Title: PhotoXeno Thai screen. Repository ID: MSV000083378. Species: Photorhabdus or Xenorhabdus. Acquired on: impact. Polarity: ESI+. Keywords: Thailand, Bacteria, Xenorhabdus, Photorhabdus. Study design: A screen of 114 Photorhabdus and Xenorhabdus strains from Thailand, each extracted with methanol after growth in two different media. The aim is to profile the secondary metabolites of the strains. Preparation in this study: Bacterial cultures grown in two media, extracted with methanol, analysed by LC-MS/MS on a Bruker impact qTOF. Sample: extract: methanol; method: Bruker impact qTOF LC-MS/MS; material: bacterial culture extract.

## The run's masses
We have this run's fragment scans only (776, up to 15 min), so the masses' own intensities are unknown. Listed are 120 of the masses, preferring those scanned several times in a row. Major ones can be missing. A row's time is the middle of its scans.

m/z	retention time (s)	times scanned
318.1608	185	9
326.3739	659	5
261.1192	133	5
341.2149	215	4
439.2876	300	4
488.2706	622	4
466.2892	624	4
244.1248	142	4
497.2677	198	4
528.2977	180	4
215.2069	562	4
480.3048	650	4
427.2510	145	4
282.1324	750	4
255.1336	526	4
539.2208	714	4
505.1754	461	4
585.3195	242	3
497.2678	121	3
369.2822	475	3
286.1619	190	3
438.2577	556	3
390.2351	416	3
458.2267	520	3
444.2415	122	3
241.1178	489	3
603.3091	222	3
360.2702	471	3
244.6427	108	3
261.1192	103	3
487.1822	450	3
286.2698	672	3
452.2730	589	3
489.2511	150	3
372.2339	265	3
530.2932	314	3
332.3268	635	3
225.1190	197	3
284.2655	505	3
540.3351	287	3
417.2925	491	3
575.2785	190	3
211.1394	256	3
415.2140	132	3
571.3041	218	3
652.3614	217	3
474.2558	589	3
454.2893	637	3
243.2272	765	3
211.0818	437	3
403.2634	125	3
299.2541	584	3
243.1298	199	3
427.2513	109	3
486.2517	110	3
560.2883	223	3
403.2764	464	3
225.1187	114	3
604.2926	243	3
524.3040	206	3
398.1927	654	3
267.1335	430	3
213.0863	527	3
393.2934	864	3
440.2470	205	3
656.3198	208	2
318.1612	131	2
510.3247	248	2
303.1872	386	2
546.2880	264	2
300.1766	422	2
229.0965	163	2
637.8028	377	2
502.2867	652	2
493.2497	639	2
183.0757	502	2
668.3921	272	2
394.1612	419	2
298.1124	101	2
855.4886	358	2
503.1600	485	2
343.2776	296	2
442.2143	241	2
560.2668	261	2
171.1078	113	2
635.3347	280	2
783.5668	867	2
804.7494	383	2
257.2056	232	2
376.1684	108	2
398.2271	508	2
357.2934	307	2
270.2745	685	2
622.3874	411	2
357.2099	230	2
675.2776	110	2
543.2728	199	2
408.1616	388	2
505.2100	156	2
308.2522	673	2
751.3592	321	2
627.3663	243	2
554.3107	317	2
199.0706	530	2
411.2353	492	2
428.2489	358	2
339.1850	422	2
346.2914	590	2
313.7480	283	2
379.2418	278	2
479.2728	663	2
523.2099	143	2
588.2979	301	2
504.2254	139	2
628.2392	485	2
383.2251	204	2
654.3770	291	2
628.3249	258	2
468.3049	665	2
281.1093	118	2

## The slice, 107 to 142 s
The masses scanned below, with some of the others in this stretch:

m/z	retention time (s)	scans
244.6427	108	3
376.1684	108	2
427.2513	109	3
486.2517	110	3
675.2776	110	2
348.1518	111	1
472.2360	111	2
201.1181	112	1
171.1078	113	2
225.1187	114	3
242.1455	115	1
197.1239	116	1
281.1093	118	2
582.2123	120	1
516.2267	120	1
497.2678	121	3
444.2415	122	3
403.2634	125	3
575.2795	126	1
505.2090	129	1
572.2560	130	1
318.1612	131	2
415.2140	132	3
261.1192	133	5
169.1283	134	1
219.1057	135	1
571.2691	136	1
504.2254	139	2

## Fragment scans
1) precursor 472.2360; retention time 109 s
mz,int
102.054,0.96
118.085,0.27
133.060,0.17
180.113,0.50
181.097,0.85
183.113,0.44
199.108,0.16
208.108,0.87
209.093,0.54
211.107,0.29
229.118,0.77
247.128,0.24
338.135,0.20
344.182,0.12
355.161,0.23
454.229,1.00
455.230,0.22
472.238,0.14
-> C20H34N5O8+; most likely C20H33N5O8 as [M+H]+. No structure assigned. Estimated probability 0.70.
Assigned peaks:
- m/z 472.238 C20H34N5O8+ (precursor)
- m/z 454.229 C20H32N5O7+ (H2O lost)
- m/z 355.161 C15H23N4O6+
- m/z 344.182 C15H26N3O6+
- m/z 247.128 C10H19N2O5+
- m/z 229.118 C10H17N2O4+
- m/z 211.107 C10H15N2O3+
- m/z 208.108 C10H14N3O2+
- m/z 183.113 C9H15N2O2+
- m/z 181.097 C9H13N2O2+
- m/z 180.113 C9H14N3O+
- m/z 133.060 C4H9N2O3+
- m/z 118.085 C5H12NO2+
- m/z 102.054 C4H8NO2+
Ranked candidates for C20H33N5O8 [M+H]+:
- CC(C)C(NC(=O)C(CCC(=O)O)NC(=O)C1CCCN1C(=O)C(N)CCC(N)=O)C(=O)O (in silico): 0.13
- CC(C)C(NC(=O)C(CCC(=O)O)NC(=O)C(CCC(N)=O)NC(=O)C1CCCN1)C(=O)O (in silico): 0.03
- none of these: 0.84

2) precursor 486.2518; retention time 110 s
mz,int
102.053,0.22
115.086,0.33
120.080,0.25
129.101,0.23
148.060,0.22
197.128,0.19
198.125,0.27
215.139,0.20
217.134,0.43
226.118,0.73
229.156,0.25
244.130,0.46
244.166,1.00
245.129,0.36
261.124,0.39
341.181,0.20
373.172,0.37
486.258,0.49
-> C21H36N5O8+; most likely C21H35N5O8 as [M+H]+. No structure assigned. Estimated probability 0.93. Class: Polypeptides. A better scan would help confirm this.
Assigned peaks:
- m/z 486.258 C21H36N5O8+ (precursor)
- m/z 226.118 C10H16N3O3+
- m/z 217.134 C13H17N2O+
- m/z 215.139 C10H19N2O3+
- m/z 197.128 C10H17N2O2+
- m/z 129.101 C6H13N2O+
- m/z 115.086 C5H11N2O+
- m/z 102.053 C4H8NO2+

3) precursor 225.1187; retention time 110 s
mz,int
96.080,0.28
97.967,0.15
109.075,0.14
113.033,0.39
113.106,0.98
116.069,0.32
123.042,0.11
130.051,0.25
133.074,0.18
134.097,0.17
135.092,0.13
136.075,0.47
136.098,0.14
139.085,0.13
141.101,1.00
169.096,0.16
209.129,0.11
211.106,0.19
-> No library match. Formula: undetermined. Small ions: 116.069 C5H10NO2+, 113.106 C6H13N2+.

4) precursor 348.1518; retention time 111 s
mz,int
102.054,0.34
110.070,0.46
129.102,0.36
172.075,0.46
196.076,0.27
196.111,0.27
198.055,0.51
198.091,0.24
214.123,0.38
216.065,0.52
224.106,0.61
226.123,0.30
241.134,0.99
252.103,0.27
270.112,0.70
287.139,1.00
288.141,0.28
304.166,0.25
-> Likely calcium adduct ion: CaC11H29N2O6Na+. Estimated probability 0.59.

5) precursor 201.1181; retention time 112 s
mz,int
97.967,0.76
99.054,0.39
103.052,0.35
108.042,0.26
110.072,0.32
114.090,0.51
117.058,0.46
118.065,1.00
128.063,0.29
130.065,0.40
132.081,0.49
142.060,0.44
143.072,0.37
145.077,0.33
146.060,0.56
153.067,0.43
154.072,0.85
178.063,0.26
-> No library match. Formula: undetermined.

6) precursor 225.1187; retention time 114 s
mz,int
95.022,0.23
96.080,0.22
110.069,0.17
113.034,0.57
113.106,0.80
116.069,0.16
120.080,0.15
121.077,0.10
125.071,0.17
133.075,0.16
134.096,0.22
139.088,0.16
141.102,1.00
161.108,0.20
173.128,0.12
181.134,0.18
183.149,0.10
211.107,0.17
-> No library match. Formula: undetermined. Small ions: 116.069 C5H10NO2+, 113.106 C6H13N2+.

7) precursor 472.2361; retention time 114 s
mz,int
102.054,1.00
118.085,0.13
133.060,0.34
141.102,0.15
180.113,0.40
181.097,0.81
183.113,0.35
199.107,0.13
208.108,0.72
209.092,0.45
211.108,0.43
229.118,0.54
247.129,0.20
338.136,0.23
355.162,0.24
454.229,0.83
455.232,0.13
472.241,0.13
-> Ion formula probably C20H34N5O8+. Estimated probability 0.72.
Assigned peaks:
- m/z 472.241 C20H34N5O8+ (precursor)
- m/z 454.229 C20H32N5O7+ (H2O lost)
- m/z 211.108 C10H15N2O3+
- m/z 199.107 C9H15N2O3+
- m/z 183.113 C9H15N2O2+
- m/z 181.097 C9H13N2O2+
- m/z 180.113 C9H14N3O+
- m/z 141.102 C7H13N2O+
- m/z 133.060 C4H9N2O3+
- m/z 118.085 C5H12NO2+
- m/z 102.054 C4H8NO2+
Ranked candidates for C20H33N5O8 [M+H]+:
- CC(C)C(NC(=O)C(CCC(=O)O)NC(=O)C1CCCN1C(=O)C(N)CCC(N)=O)C(=O)O (in silico): 0.13
- CC(C)C(NC(=O)C(CCC(=O)O)NC(=O)C(CCC(N)=O)NC(=O)C1CCCN1)C(=O)O (in silico): 0.03
- none of these: 0.84

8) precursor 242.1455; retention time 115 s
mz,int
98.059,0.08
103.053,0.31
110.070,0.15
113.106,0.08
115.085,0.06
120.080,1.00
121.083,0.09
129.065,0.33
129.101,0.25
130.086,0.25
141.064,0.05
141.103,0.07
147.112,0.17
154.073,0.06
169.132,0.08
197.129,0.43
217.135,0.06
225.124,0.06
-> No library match. Formula: undetermined. Small ions: 115.085 C5H11N2O+, 113.106 C6H13N2+.

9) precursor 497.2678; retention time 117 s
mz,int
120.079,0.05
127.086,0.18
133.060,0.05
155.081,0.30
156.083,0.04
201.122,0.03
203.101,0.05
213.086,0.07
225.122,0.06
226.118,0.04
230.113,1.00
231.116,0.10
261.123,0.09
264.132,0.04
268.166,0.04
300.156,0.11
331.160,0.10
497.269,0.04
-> Tentatively CCC(C)C(NC(=O)C1CCCN1C(=O)CN)C(=O)N1CCCC1C(=O)NC(CC(N)=O)C(=O)O or a related isomer (C22H36N6O7, [M+H]+). Estimated probability 0.52. Class: Polypeptides.
Assigned peaks:
- m/z 497.269 C22H37N6O7+ (precursor)
- m/z 230.113 C9H16N3O4+
- m/z 225.122 C11H17N2O3+
- m/z 155.081 C7H11N2O2+
- m/z 133.060 C4H9N2O3+
- m/z 127.086 C6H11N2O+

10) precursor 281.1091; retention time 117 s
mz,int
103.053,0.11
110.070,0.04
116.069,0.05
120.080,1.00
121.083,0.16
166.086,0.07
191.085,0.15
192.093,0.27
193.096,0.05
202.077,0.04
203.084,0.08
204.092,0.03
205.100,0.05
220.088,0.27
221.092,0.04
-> C13H17N2O5+; most likely C13H16N2O5 as [M+H]+. No structure assigned. A better scan would help confirm this. Estimated probability 0.83.
Assigned peaks:
- m/z 166.086 C9H12NO2+
- m/z 116.069 C5H10NO2+
- m/z 103.053 C8H7+

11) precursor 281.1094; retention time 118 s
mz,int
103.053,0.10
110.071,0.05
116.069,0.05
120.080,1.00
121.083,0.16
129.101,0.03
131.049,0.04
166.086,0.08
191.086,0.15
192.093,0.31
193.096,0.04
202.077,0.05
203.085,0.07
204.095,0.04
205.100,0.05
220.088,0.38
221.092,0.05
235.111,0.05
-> C13H17N2O5+; most likely C13H16N2O5 as [M+H]+. No structure assigned. A better scan would help confirm this. Estimated probability 0.85.
Assigned peaks:
- m/z 166.086 C9H12NO2+
- m/z 131.049 C9H7O+
- m/z 116.069 C5H10NO2+
- m/z 103.053 C8H7+

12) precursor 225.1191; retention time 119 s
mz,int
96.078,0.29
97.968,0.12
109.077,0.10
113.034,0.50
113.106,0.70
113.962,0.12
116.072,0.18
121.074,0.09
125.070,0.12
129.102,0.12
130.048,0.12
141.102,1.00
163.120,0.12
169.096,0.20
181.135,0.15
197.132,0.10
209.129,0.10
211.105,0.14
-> Ion formula probably C11H17N2O3+. A better scan would help confirm this. Estimated probability 0.63.
Assigned peaks:
- m/z 211.105 C10H15N2O3+ (CH2 lost)
- m/z 169.096 C8H13N2O2+ (C3H4O lost)
- m/z 141.102 C7H13N2O+ (C4H4O2 lost)
- m/z 130.048 C5H8NO3+ (C6H9N lost)
- m/z 129.102 C6H13N2O+ (C5H4O2 lost)
- m/z 125.070 C6H9N2O+
- m/z 121.074 C7H9N2+
- m/z 116.072 C5H10NO2+
- m/z 113.106 C6H13N2+
- m/z 113.034 C4H5N2O2+
- m/z 109.077 C6H9N2+
- m/z 96.078 C6H10N+

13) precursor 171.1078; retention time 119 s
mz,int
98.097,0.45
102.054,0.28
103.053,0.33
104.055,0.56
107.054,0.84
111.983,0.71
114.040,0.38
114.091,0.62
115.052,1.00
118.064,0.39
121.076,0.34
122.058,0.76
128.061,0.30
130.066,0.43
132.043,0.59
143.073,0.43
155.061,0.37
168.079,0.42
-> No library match. Formula: undetermined. Small ions: 98.097 C6H12N+.

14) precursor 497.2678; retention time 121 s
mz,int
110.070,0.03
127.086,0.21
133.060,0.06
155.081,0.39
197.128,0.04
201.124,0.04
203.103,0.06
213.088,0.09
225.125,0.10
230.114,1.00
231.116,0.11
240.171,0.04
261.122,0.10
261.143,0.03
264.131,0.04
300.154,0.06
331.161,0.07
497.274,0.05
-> Tentatively CCC(C)C(NC(=O)C1CCCN1C(=O)CN)C(=O)N1CCCC1C(=O)NC(CC(N)=O)C(=O)O or a related isomer (C22H36N6O7, [M+H]+). Estimated probability 0.52. Class: Polypeptides.
Assigned peaks:
- m/z 497.274 C22H37N6O7+ (precursor)
- m/z 261.122 C14H17N2O3+
- m/z 197.128 C10H17N2O2+
- m/z 155.081 C7H11N2O2+
- m/z 133.060 C4H9N2O3+
- m/z 127.086 C6H11N2O+

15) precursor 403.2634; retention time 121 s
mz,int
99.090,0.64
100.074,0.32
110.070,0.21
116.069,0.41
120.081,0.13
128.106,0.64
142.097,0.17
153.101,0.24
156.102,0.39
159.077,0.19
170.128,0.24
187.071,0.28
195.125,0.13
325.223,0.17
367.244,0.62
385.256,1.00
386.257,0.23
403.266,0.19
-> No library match. Ranked ion formulas (unconfirmed): C17H35N6O5+ 0.32. Neutral losses: H2O to 385.256, 2 H2O to 367.244. Small ions: 116.069 C5H10NO2+, 99.090 C5H11N2+.

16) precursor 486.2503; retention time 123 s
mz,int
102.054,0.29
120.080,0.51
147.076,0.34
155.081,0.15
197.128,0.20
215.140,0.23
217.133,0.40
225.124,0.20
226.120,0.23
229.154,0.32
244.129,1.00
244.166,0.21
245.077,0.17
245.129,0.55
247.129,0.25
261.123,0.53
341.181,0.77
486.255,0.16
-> C21H36N5O8+; most likely C21H35N5O8 as [M+H]+. No structure assigned. Estimated probability 0.88. Class: Polypeptides. A better scan would help confirm this.
Assigned peaks:
- m/z 486.255 C21H36N5O8+ (precursor)
- m/z 229.154 C11H21N2O3+
- m/z 217.133 C13H17N2O+
- m/z 197.128 C10H17N2O2+
- m/z 155.081 C7H11N2O2+
- m/z 147.076 C5H11N2O3+
- m/z 102.054 C4H8NO2+

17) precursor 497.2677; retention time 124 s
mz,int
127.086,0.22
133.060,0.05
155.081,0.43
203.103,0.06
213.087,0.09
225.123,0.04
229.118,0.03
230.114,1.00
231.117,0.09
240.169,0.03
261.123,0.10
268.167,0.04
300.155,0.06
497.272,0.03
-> Tentatively CCC(C)C(NC(=O)C1CCCN1C(=O)CN)C(=O)N1CCCC1C(=O)NC(CC(N)=O)C(=O)O or a related isomer (C22H36N6O7, [M+H]+). Estimated probability 0.52. Class: Polypeptides.
Assigned peaks:
- m/z 497.272 C22H37N6O7+ (precursor)
- m/z 225.123 C11H17N2O3+
- m/z 155.081 C7H11N2O2+
- m/z 133.060 C4H9N2O3+
- m/z 127.086 C6H11N2O+

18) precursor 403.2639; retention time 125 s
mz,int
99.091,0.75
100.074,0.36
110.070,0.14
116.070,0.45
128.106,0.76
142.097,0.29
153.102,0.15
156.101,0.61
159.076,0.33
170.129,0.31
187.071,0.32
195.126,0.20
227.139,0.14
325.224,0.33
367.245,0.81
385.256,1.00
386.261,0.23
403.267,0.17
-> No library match. Ranked ion formulas (unconfirmed): C17H35N6O5+ 0.27. Neutral losses: H2O to 385.256, 2 H2O to 367.245. Small ions: 116.070 C5H10NO2+, 99.091 C5H11N2+.

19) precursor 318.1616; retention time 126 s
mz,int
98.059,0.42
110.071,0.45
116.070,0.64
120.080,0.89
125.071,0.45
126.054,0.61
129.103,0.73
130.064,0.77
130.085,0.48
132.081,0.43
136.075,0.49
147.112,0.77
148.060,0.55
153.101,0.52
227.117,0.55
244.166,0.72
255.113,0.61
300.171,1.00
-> Ion formula probably C13H24N3O6+. Estimated probability 0.52.
Assigned peaks:
- m/z 244.166 C11H22N3O3+ (C2H2O3 lost)
- m/z 153.101 C8H13N2O+
- m/z 148.060 C5H10NO4+
- m/z 147.112 C6H15N2O2+
- m/z 136.075 C8H10NO+
- m/z 132.081 C9H10N+
- m/z 130.085 C6H12NO2+
- m/z 130.064 C9H8N+
- m/z 129.103 C6H13N2O+
- m/z 126.054 C6H8NO2+
- m/z 125.071 C6H9N2O+
- m/z 116.070 C5H10NO2+
- m/z 110.071 C5H8N3+
- m/z 98.059 C5H8NO+

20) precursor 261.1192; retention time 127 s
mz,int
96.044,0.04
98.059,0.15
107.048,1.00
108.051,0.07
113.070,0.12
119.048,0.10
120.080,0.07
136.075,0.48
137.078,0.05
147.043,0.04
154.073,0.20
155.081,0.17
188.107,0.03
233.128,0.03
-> Likely cyclo(tyrosyl-prolyl), O=C1NC(Cc2ccc(O)cc2)C(=O)N2CCCC12 or a close isomer (C14H16N2O3, [M+H]+). Estimated probability 0.87. Class: Carboxylic acids and derivatives.
Assigned peaks:
- m/z 155.081 C7H11N2O2+
- m/z 136.075 C8H10NO+
- m/z 119.048 C8H7O+
- m/z 113.070 C5H9N2O+
- m/z 107.048 C7H7O+
- m/z 98.059 C5H8NO+
- m/z 96.044 C5H6NO+

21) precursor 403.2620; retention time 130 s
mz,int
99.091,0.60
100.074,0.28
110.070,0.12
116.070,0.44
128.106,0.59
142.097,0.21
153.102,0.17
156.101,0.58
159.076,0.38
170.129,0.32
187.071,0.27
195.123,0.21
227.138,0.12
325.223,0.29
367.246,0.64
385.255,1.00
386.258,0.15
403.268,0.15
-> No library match. Formula: undetermined. Small ions: 116.070 C5H10NO2+, 99.091 C5H11N2+.

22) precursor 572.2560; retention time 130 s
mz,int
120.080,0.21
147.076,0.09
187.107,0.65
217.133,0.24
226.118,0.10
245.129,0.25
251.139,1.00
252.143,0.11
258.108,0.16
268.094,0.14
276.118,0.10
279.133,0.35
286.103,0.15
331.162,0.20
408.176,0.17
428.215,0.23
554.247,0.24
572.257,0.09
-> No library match. Ranked ion formulas (unconfirmed): C25H44NNaO10P+ 0.28; C29H38N3O9+ 0.10. Neutral losses: H2O to 554.247.

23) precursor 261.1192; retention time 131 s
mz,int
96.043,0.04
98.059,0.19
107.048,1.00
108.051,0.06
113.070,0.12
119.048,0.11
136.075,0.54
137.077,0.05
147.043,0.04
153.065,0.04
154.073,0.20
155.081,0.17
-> Likely cyclo(tyrosyl-prolyl), O=C1NC(Cc2ccc(O)cc2)C(=O)N2CCCC12 or a close isomer (C14H16N2O3, [M+H]+). Estimated probability 0.87. Class: Carboxylic acids and derivatives.
Assigned peaks:
- m/z 155.081 C7H11N2O2+
- m/z 147.043 C9H7O2+
- m/z 136.075 C8H10NO+
- m/z 119.048 C8H7O+
- m/z 113.070 C5H9N2O+
- m/z 107.048 C7H7O+
- m/z 98.059 C5H8NO+

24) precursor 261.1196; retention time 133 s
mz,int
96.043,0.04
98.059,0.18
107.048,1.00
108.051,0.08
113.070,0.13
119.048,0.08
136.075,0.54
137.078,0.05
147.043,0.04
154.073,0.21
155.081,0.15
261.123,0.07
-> Likely cyclo(tyrosyl-prolyl), O=C1NC(Cc2ccc(O)cc2)C(=O)N2CCCC12 or a close isomer (C14H16N2O3, [M+H]+). Estimated probability 0.87. Class: Carboxylic acids and derivatives.
Assigned peaks:
- m/z 261.123 C14H17N2O3+ (precursor)
- m/z 155.081 C7H11N2O2+
- m/z 136.075 C8H10NO+
- m/z 119.048 C8H7O+
- m/z 113.070 C5H9N2O+
- m/z 107.048 C7H7O+
- m/z 98.059 C5H8NO+
- m/z 96.043 C5H6NO+

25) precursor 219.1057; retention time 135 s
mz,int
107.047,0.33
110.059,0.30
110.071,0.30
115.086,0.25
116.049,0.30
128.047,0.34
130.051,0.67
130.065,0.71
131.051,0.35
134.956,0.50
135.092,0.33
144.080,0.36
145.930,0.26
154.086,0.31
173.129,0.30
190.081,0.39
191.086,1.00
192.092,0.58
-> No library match. Formula: undetermined. Small ions: 115.086 C5H11N2O+.

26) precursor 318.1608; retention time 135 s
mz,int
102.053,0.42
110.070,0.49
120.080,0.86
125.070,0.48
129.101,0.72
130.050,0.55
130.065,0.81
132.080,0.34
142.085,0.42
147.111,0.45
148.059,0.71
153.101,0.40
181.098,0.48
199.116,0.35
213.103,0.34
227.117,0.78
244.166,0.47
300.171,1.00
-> Ion formula probably C13H24N3O6+. Estimated probability 0.60.
Assigned peaks:
- m/z 244.166 C11H22N3O3+ (C2H2O3 lost)
- m/z 181.098 C9H13N2O2+
- m/z 153.101 C8H13N2O+
- m/z 148.059 C5H10NO4+
- m/z 147.111 C6H15N2O2+
- m/z 142.085 C7H12NO2+
- m/z 132.080 C9H10N+
- m/z 130.065 C9H8N+
- m/z 130.050 C5H8NO3+
- m/z 129.101 C6H13N2O+
- m/z 125.070 C6H9N2O+
- m/z 110.070 C5H8N3+
- m/z 102.053 C4H8NO2+

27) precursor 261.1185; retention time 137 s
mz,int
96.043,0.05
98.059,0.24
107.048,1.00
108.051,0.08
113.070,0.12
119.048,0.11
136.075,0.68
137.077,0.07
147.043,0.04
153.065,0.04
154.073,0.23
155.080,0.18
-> Likely cyclo(tyrosyl-prolyl), O=C1NC(Cc2ccc(O)cc2)C(=O)N2CCCC12 or a close isomer (C14H16N2O3, [M+H]+). Estimated probability 0.87. Class: Carboxylic acids and derivatives.
Assigned peaks:
- m/z 155.080 C7H11N2O2+
- m/z 136.075 C8H10NO+
- m/z 119.048 C8H7O+
- m/z 113.070 C5H9N2O+
- m/z 107.048 C7H7O+
- m/z 98.059 C5H8NO+
- m/z 96.043 C5H6NO+

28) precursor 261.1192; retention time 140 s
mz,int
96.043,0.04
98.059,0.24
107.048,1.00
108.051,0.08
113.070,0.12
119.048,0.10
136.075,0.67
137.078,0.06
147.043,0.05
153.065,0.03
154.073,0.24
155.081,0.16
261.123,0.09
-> Likely cyclo(tyrosyl-prolyl), O=C1NC(Cc2ccc(O)cc2)C(=O)N2CCCC12 or a close isomer (C14H16N2O3, [M+H]+). Estimated probability 0.87. Class: Carboxylic acids and derivatives.
Assigned peaks:
- m/z 261.123 C14H17N2O3+ (precursor)
- m/z 155.081 C7H11N2O2+
- m/z 147.043 C9H7O2+
- m/z 136.075 C8H10NO+
- m/z 119.048 C8H7O+
- m/z 113.070 C5H9N2O+
- m/z 107.048 C7H7O+
- m/z 98.059 C5H8NO+

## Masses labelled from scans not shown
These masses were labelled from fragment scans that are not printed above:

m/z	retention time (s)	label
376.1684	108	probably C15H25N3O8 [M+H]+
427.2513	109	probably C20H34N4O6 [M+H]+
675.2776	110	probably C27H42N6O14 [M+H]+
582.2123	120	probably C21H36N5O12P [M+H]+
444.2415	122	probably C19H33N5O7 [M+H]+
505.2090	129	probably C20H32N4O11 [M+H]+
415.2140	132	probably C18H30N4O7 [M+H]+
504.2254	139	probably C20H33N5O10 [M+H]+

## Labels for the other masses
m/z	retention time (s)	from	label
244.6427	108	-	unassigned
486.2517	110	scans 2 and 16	probably C21H35N5O8 [M+H]+
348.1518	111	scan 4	probably a calcium adduct ion
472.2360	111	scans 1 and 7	probably C20H33N5O8 [M+H]+
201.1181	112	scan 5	unassigned
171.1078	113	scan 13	unassigned
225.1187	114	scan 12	tentatively C11H17N2O3+
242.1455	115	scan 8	unassigned
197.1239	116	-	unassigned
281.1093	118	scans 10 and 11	probably C13H16N2O5 [M+H]+
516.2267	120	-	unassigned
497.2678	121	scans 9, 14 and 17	tentatively CCC(C)C(NC(=O)C1CCCN1C(=O)CN)C(=O)N1CCCC1C(=O)NC(CC(N)=O)C(=O)O or an isomer, C22H36N6O7 [M+H]+
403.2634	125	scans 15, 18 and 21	unassigned
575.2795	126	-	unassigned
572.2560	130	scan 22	unassigned
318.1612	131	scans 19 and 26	tentatively C13H24N3O6+
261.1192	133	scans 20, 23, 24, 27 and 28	likely cyclo(tyrosyl-prolyl) or an isomer, C14H16N2O3 [M+H]+
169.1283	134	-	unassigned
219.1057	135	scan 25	unassigned
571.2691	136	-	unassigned